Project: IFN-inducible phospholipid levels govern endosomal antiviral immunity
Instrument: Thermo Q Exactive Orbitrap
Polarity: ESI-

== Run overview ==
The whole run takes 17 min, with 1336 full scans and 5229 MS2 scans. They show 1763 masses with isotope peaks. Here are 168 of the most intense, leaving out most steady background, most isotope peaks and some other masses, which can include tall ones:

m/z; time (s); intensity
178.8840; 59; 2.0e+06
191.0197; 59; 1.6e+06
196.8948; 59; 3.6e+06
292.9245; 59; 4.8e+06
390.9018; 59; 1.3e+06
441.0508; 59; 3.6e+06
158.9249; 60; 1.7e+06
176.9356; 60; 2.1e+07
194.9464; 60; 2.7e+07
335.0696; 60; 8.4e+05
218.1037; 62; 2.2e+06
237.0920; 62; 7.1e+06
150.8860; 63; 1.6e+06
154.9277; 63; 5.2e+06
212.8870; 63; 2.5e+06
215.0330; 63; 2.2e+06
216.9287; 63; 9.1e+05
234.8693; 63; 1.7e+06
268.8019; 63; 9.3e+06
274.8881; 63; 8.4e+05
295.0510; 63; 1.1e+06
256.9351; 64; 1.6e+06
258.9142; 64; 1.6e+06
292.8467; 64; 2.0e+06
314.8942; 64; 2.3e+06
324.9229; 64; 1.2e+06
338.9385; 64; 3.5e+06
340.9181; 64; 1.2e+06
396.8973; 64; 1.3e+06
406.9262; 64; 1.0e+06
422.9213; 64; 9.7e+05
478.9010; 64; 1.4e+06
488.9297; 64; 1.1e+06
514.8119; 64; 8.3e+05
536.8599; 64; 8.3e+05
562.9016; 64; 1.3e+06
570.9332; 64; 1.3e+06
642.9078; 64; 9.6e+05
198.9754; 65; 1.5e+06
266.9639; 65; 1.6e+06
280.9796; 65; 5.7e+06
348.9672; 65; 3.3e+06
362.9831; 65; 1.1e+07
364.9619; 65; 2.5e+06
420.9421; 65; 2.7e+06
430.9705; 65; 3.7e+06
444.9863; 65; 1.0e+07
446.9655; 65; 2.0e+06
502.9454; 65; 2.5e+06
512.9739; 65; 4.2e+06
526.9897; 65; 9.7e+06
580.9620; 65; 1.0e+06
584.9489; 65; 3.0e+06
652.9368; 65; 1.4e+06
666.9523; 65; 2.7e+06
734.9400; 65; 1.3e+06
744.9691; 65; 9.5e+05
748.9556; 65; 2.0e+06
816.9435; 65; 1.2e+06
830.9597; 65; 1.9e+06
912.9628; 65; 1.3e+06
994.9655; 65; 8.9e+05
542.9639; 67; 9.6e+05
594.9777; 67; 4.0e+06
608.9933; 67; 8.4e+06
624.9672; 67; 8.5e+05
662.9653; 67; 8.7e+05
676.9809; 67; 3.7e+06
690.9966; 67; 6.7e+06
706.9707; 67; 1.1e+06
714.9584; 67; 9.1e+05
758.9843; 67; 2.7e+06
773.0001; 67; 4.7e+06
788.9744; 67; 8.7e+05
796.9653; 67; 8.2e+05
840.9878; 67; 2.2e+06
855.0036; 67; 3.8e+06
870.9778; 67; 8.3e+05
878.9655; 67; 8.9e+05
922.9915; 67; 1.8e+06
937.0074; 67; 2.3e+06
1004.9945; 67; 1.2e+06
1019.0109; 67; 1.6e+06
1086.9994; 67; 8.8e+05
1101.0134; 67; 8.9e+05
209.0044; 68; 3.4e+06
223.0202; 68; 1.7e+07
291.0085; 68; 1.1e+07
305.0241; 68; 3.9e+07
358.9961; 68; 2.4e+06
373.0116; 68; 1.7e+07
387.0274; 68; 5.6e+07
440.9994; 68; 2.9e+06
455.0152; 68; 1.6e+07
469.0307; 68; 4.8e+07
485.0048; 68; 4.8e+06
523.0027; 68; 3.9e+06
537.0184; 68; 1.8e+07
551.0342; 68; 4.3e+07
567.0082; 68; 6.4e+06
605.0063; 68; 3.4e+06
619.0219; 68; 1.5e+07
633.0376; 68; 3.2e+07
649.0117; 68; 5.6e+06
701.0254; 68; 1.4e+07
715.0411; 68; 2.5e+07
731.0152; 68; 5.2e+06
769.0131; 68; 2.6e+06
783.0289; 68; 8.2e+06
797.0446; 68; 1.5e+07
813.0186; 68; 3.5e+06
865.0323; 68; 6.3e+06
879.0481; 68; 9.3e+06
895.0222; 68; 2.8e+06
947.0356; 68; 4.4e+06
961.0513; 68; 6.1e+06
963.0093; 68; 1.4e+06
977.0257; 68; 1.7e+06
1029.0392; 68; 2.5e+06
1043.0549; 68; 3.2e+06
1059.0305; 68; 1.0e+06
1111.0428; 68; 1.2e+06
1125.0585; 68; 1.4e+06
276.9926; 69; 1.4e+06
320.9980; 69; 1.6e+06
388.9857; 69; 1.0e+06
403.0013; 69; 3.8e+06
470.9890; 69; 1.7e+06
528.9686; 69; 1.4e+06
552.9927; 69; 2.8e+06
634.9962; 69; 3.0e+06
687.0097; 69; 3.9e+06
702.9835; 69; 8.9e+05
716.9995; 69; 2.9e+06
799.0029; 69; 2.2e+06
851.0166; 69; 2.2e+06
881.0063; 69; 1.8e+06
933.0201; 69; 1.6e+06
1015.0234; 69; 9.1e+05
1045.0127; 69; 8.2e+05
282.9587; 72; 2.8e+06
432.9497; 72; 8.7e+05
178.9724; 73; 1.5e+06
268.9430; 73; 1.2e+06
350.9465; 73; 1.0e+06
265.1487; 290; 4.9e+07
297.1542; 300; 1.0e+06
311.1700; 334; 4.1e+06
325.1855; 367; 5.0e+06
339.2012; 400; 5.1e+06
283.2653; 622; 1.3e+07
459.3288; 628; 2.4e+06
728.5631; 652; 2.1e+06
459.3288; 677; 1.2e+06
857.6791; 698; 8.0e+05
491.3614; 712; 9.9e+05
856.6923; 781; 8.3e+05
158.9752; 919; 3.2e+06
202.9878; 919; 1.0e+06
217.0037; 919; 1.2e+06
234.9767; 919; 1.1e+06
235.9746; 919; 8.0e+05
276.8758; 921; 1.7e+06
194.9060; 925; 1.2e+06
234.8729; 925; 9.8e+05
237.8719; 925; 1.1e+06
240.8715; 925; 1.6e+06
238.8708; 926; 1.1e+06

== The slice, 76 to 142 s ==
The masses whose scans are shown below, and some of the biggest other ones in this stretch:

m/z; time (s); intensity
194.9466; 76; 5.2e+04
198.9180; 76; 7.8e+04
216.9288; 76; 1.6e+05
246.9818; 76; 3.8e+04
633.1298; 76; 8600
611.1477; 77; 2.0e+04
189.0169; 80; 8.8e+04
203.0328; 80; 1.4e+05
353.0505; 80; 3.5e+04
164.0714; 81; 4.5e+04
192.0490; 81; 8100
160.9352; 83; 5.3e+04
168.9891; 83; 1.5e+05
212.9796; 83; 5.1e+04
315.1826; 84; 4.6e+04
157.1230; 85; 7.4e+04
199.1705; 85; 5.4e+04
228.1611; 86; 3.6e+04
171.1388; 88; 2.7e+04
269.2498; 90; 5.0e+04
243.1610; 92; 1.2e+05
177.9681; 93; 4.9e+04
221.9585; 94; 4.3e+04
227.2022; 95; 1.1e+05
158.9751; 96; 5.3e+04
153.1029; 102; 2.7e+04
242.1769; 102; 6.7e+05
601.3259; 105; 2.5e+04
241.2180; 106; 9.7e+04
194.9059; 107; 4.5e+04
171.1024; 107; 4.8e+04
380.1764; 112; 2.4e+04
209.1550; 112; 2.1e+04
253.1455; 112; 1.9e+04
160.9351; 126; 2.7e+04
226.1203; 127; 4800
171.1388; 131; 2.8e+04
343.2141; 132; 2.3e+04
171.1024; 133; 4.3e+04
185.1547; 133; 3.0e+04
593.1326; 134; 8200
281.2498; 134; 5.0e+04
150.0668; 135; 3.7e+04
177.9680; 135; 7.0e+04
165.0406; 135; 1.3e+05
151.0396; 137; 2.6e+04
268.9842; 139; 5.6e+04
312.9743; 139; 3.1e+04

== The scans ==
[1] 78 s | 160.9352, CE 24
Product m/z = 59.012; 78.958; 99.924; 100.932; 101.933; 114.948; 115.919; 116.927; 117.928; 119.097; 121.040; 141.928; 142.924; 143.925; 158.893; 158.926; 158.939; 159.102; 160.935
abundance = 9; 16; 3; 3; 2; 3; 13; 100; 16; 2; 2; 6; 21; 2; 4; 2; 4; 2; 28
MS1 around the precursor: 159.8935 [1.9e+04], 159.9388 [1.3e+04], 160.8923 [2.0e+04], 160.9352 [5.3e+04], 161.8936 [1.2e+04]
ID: Reads as inorganic or metal-containing ion.

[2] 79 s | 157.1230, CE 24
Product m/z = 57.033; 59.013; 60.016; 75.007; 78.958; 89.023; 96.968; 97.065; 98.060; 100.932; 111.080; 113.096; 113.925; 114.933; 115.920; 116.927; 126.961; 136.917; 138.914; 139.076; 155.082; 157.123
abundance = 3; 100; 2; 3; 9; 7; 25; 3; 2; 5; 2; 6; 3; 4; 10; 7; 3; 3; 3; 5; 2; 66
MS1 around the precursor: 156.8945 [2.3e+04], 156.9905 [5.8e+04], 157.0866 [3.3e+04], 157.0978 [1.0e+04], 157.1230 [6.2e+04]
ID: Ranked ion formulas (unconfirmed): C9H17O2- 0.38. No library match. The spectrum may be mixed.

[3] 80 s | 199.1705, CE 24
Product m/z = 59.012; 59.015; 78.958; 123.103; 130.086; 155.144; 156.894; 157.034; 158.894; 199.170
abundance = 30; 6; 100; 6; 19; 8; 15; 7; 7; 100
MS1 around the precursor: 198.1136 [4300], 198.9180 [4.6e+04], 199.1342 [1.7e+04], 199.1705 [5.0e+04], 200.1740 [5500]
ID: Composition C12H23O2-; not identified further. The spectrum may be mixed.

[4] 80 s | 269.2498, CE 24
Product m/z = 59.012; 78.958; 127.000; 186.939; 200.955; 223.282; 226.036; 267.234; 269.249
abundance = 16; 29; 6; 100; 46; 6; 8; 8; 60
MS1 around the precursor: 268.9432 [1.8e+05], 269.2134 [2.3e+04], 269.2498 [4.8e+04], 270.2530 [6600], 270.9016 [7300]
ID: Best ion formula, uncertain: C17H33O2-. Much of the strong signal is not assigned to this ion. The spectrum may be mixed.

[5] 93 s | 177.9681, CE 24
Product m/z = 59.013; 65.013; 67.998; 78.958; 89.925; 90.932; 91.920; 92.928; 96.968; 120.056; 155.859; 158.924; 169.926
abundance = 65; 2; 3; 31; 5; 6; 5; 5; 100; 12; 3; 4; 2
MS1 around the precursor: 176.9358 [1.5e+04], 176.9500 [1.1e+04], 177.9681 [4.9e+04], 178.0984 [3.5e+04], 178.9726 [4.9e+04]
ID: Reads as inorganic or metal-containing ion.

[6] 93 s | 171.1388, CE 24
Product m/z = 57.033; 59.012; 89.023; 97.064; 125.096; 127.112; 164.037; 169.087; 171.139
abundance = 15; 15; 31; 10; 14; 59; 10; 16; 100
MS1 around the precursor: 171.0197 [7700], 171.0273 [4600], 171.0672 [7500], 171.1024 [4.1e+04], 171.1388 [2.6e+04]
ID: Formula: undetermined. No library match. The spectrum may be mixed.

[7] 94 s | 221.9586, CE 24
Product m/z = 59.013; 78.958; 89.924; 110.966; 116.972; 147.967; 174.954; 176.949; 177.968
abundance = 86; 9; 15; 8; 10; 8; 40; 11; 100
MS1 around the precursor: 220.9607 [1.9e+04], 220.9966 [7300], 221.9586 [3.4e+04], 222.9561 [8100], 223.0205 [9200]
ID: Reads as inorganic or metal-containing ion.

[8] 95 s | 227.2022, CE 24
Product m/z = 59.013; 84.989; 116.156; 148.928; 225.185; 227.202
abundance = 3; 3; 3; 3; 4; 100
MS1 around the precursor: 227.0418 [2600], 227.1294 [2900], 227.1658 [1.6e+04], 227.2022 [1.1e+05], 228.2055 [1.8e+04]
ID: Best ion formula, uncertain: C14H27O2-. A better scan would help confirm this.

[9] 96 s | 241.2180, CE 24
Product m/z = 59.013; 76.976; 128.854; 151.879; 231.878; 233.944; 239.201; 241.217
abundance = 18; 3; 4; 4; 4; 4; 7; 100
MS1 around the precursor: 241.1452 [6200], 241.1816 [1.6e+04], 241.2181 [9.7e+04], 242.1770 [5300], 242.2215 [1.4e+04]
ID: Best ion formula, uncertain: C15H29O2-. A better scan would help confirm this.

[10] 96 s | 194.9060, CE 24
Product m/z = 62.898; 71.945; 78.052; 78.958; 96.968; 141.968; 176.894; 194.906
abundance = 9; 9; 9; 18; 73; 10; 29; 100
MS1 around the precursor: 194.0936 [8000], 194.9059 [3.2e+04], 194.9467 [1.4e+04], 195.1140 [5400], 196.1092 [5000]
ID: Reads as inorganic or metal-containing ion. A better scan would help confirm this. The spectrum may be mixed.

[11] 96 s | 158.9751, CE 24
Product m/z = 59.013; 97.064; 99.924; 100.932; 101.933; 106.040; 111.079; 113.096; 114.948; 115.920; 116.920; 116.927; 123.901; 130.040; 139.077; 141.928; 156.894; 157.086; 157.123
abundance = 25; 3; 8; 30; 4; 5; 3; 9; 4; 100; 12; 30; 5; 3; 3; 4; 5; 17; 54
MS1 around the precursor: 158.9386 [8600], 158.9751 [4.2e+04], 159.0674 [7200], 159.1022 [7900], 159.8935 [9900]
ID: Reads as inorganic or metal-containing ion.

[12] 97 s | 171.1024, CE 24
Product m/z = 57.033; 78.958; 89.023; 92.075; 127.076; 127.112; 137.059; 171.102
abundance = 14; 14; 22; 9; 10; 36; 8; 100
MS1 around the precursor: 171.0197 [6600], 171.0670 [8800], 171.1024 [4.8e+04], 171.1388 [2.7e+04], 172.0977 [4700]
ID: Best ion formula, uncertain: C9H15O3-. A better scan would help confirm this. The spectrum may be mixed.
Annotated peaks:
171.102 C9H15O3- precursor
127.112 C8H15O-
127.076 C7H11O2-
89.023 C3H5O3-

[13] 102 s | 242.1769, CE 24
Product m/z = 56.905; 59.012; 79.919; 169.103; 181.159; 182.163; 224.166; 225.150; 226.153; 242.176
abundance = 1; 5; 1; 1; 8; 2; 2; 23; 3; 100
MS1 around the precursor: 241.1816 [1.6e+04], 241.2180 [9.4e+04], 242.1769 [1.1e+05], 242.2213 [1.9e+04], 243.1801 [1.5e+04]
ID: Ion C13H24NO3-, likely [M-H]- of C13H25NO3; structure open. Class: Fatty Acyls.
Structure candidates for C13H25NO3 [M-H]-, most likely first:
13-amino-13-oxotridecanoic acid, NC(=O)CCCCCCCCCCCC(=O)O (in silico) 0.17
none of these 0.83
Annotated peaks:
242.176 C13H24NO3- precursor
225.150 C13H21O3-
224.166 C13H22NO2-
181.159 C12H21O-

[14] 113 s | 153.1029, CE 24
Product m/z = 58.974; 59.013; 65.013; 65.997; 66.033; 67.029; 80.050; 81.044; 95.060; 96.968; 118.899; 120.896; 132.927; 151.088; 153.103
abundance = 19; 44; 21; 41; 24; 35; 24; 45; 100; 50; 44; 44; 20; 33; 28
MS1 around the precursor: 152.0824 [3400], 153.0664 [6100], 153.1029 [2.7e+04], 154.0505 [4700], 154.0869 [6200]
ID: Formula: undetermined. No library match.

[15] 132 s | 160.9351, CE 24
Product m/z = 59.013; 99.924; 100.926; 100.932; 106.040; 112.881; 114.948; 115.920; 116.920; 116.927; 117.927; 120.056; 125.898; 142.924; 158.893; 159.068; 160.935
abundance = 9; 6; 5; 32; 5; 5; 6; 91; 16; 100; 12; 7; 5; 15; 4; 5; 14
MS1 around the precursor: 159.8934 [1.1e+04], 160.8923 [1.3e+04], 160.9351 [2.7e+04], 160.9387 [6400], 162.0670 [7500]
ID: Reads as inorganic or metal-containing ion. The spectrum may be mixed.

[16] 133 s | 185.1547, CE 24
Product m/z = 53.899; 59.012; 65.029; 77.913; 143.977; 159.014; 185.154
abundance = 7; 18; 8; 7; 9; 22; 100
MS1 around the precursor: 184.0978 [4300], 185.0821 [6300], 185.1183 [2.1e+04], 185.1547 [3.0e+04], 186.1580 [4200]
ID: Best ion formula, uncertain: C11H21O2-. The spectrum may be mixed.

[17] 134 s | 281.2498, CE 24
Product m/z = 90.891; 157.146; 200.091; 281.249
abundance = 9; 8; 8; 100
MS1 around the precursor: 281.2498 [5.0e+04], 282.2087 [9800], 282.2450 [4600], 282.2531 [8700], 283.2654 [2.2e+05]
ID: Composition C18H33O2-; not identified further. A better scan would help confirm this.

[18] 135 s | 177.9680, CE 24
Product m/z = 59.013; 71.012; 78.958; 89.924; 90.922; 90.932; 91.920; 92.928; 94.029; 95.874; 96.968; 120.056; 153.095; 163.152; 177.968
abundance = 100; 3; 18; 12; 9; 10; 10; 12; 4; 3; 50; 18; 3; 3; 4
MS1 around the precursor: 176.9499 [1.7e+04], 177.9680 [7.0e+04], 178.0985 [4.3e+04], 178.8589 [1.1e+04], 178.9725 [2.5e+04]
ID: Reads as inorganic or metal-containing ion.

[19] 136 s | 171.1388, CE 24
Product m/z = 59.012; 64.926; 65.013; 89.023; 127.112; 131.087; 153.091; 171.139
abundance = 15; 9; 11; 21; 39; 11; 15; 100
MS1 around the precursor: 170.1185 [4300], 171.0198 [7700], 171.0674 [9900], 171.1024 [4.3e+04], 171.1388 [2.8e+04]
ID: Composition C10H19O2-; not identified further. A better scan would help confirm this. The spectrum may be mixed.

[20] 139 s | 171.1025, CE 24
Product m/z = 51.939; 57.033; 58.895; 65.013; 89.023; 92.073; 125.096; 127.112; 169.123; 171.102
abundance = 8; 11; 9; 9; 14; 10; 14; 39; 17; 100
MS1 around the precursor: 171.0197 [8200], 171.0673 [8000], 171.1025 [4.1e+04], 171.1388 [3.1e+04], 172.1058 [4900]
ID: Best ion formula, uncertain: C9H15O3-. A better scan would help confirm this. The spectrum may be mixed.
Annotated peaks:
171.102 C9H15O3- precursor
127.112 C8H15O-
125.096 C8H13O-
89.023 C3H5O3-

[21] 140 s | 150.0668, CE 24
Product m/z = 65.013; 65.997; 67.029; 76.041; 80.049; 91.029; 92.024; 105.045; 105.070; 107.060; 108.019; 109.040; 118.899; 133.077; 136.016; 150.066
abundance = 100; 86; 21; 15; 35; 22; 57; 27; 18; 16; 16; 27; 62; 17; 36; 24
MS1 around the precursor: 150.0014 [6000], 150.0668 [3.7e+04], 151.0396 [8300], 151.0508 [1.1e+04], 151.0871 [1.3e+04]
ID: Losses from the precursor: C3H6 to 108.019, CH3NO to 105.045. Formula: undetermined. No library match.

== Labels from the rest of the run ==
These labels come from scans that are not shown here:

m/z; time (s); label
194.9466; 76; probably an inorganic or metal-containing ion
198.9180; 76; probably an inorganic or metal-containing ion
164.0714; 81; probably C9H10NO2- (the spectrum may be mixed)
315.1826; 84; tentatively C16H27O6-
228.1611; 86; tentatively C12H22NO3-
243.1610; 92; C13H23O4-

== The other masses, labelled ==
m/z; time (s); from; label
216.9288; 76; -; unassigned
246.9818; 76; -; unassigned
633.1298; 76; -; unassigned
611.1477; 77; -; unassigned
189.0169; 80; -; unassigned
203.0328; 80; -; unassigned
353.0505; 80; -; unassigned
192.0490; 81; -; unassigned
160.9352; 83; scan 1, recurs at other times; probably an inorganic or metal-containing ion (perhaps background, or a peak's tail)
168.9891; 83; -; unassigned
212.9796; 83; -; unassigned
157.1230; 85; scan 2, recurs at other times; unassigned (perhaps background, or a peak's tail)
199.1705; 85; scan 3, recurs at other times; probably C12H23O2- (the spectrum may be mixed) (perhaps background, or a peak's tail)
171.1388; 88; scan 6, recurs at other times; unassigned (perhaps background, or a peak's tail)
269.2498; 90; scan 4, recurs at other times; tentatively C17H33O2- (the spectrum may be mixed) (perhaps background, or a peak's tail)
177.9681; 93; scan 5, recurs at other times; probably an inorganic or metal-containing ion (perhaps background, or a peak's tail)
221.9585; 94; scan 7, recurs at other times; probably an inorganic or metal-containing ion (perhaps background, or a peak's tail)
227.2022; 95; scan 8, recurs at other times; tentatively C14H27O2- (perhaps background, or a peak's tail)
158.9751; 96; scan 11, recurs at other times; probably an inorganic or metal-containing ion (perhaps background, or a peak's tail)
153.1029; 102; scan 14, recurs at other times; unassigned (perhaps background, or a peak's tail)
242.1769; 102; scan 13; probably C13H25NO3 [M-H]-
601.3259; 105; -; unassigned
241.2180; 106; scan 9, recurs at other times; tentatively C15H29O2- (perhaps background, or a peak's tail)
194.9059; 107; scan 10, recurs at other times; probably an inorganic or metal-containing ion (perhaps background, or a peak's tail)
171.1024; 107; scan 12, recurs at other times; tentatively C9H15O3- (the spectrum may be mixed) (perhaps background, or a peak's tail)
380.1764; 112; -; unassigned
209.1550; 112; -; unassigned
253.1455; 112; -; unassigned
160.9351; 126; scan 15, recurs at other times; probably an inorganic or metal-containing ion (perhaps background, or a peak's tail)
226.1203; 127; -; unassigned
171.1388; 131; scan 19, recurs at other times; probably C10H19O2- (the spectrum may be mixed) (perhaps background, or a peak's tail)
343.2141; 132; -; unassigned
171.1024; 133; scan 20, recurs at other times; tentatively C9H15O3- (the spectrum may be mixed) (perhaps background, or a peak's tail)
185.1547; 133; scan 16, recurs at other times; tentatively C11H21O2- (the spectrum may be mixed) (perhaps background, or a peak's tail)
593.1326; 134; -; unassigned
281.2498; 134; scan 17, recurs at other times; probably C18H33O2- (perhaps background, or a peak's tail)
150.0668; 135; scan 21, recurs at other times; unassigned (perhaps background, or a peak's tail)
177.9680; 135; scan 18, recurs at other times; probably an inorganic or metal-containing ion (perhaps background, or a peak's tail)
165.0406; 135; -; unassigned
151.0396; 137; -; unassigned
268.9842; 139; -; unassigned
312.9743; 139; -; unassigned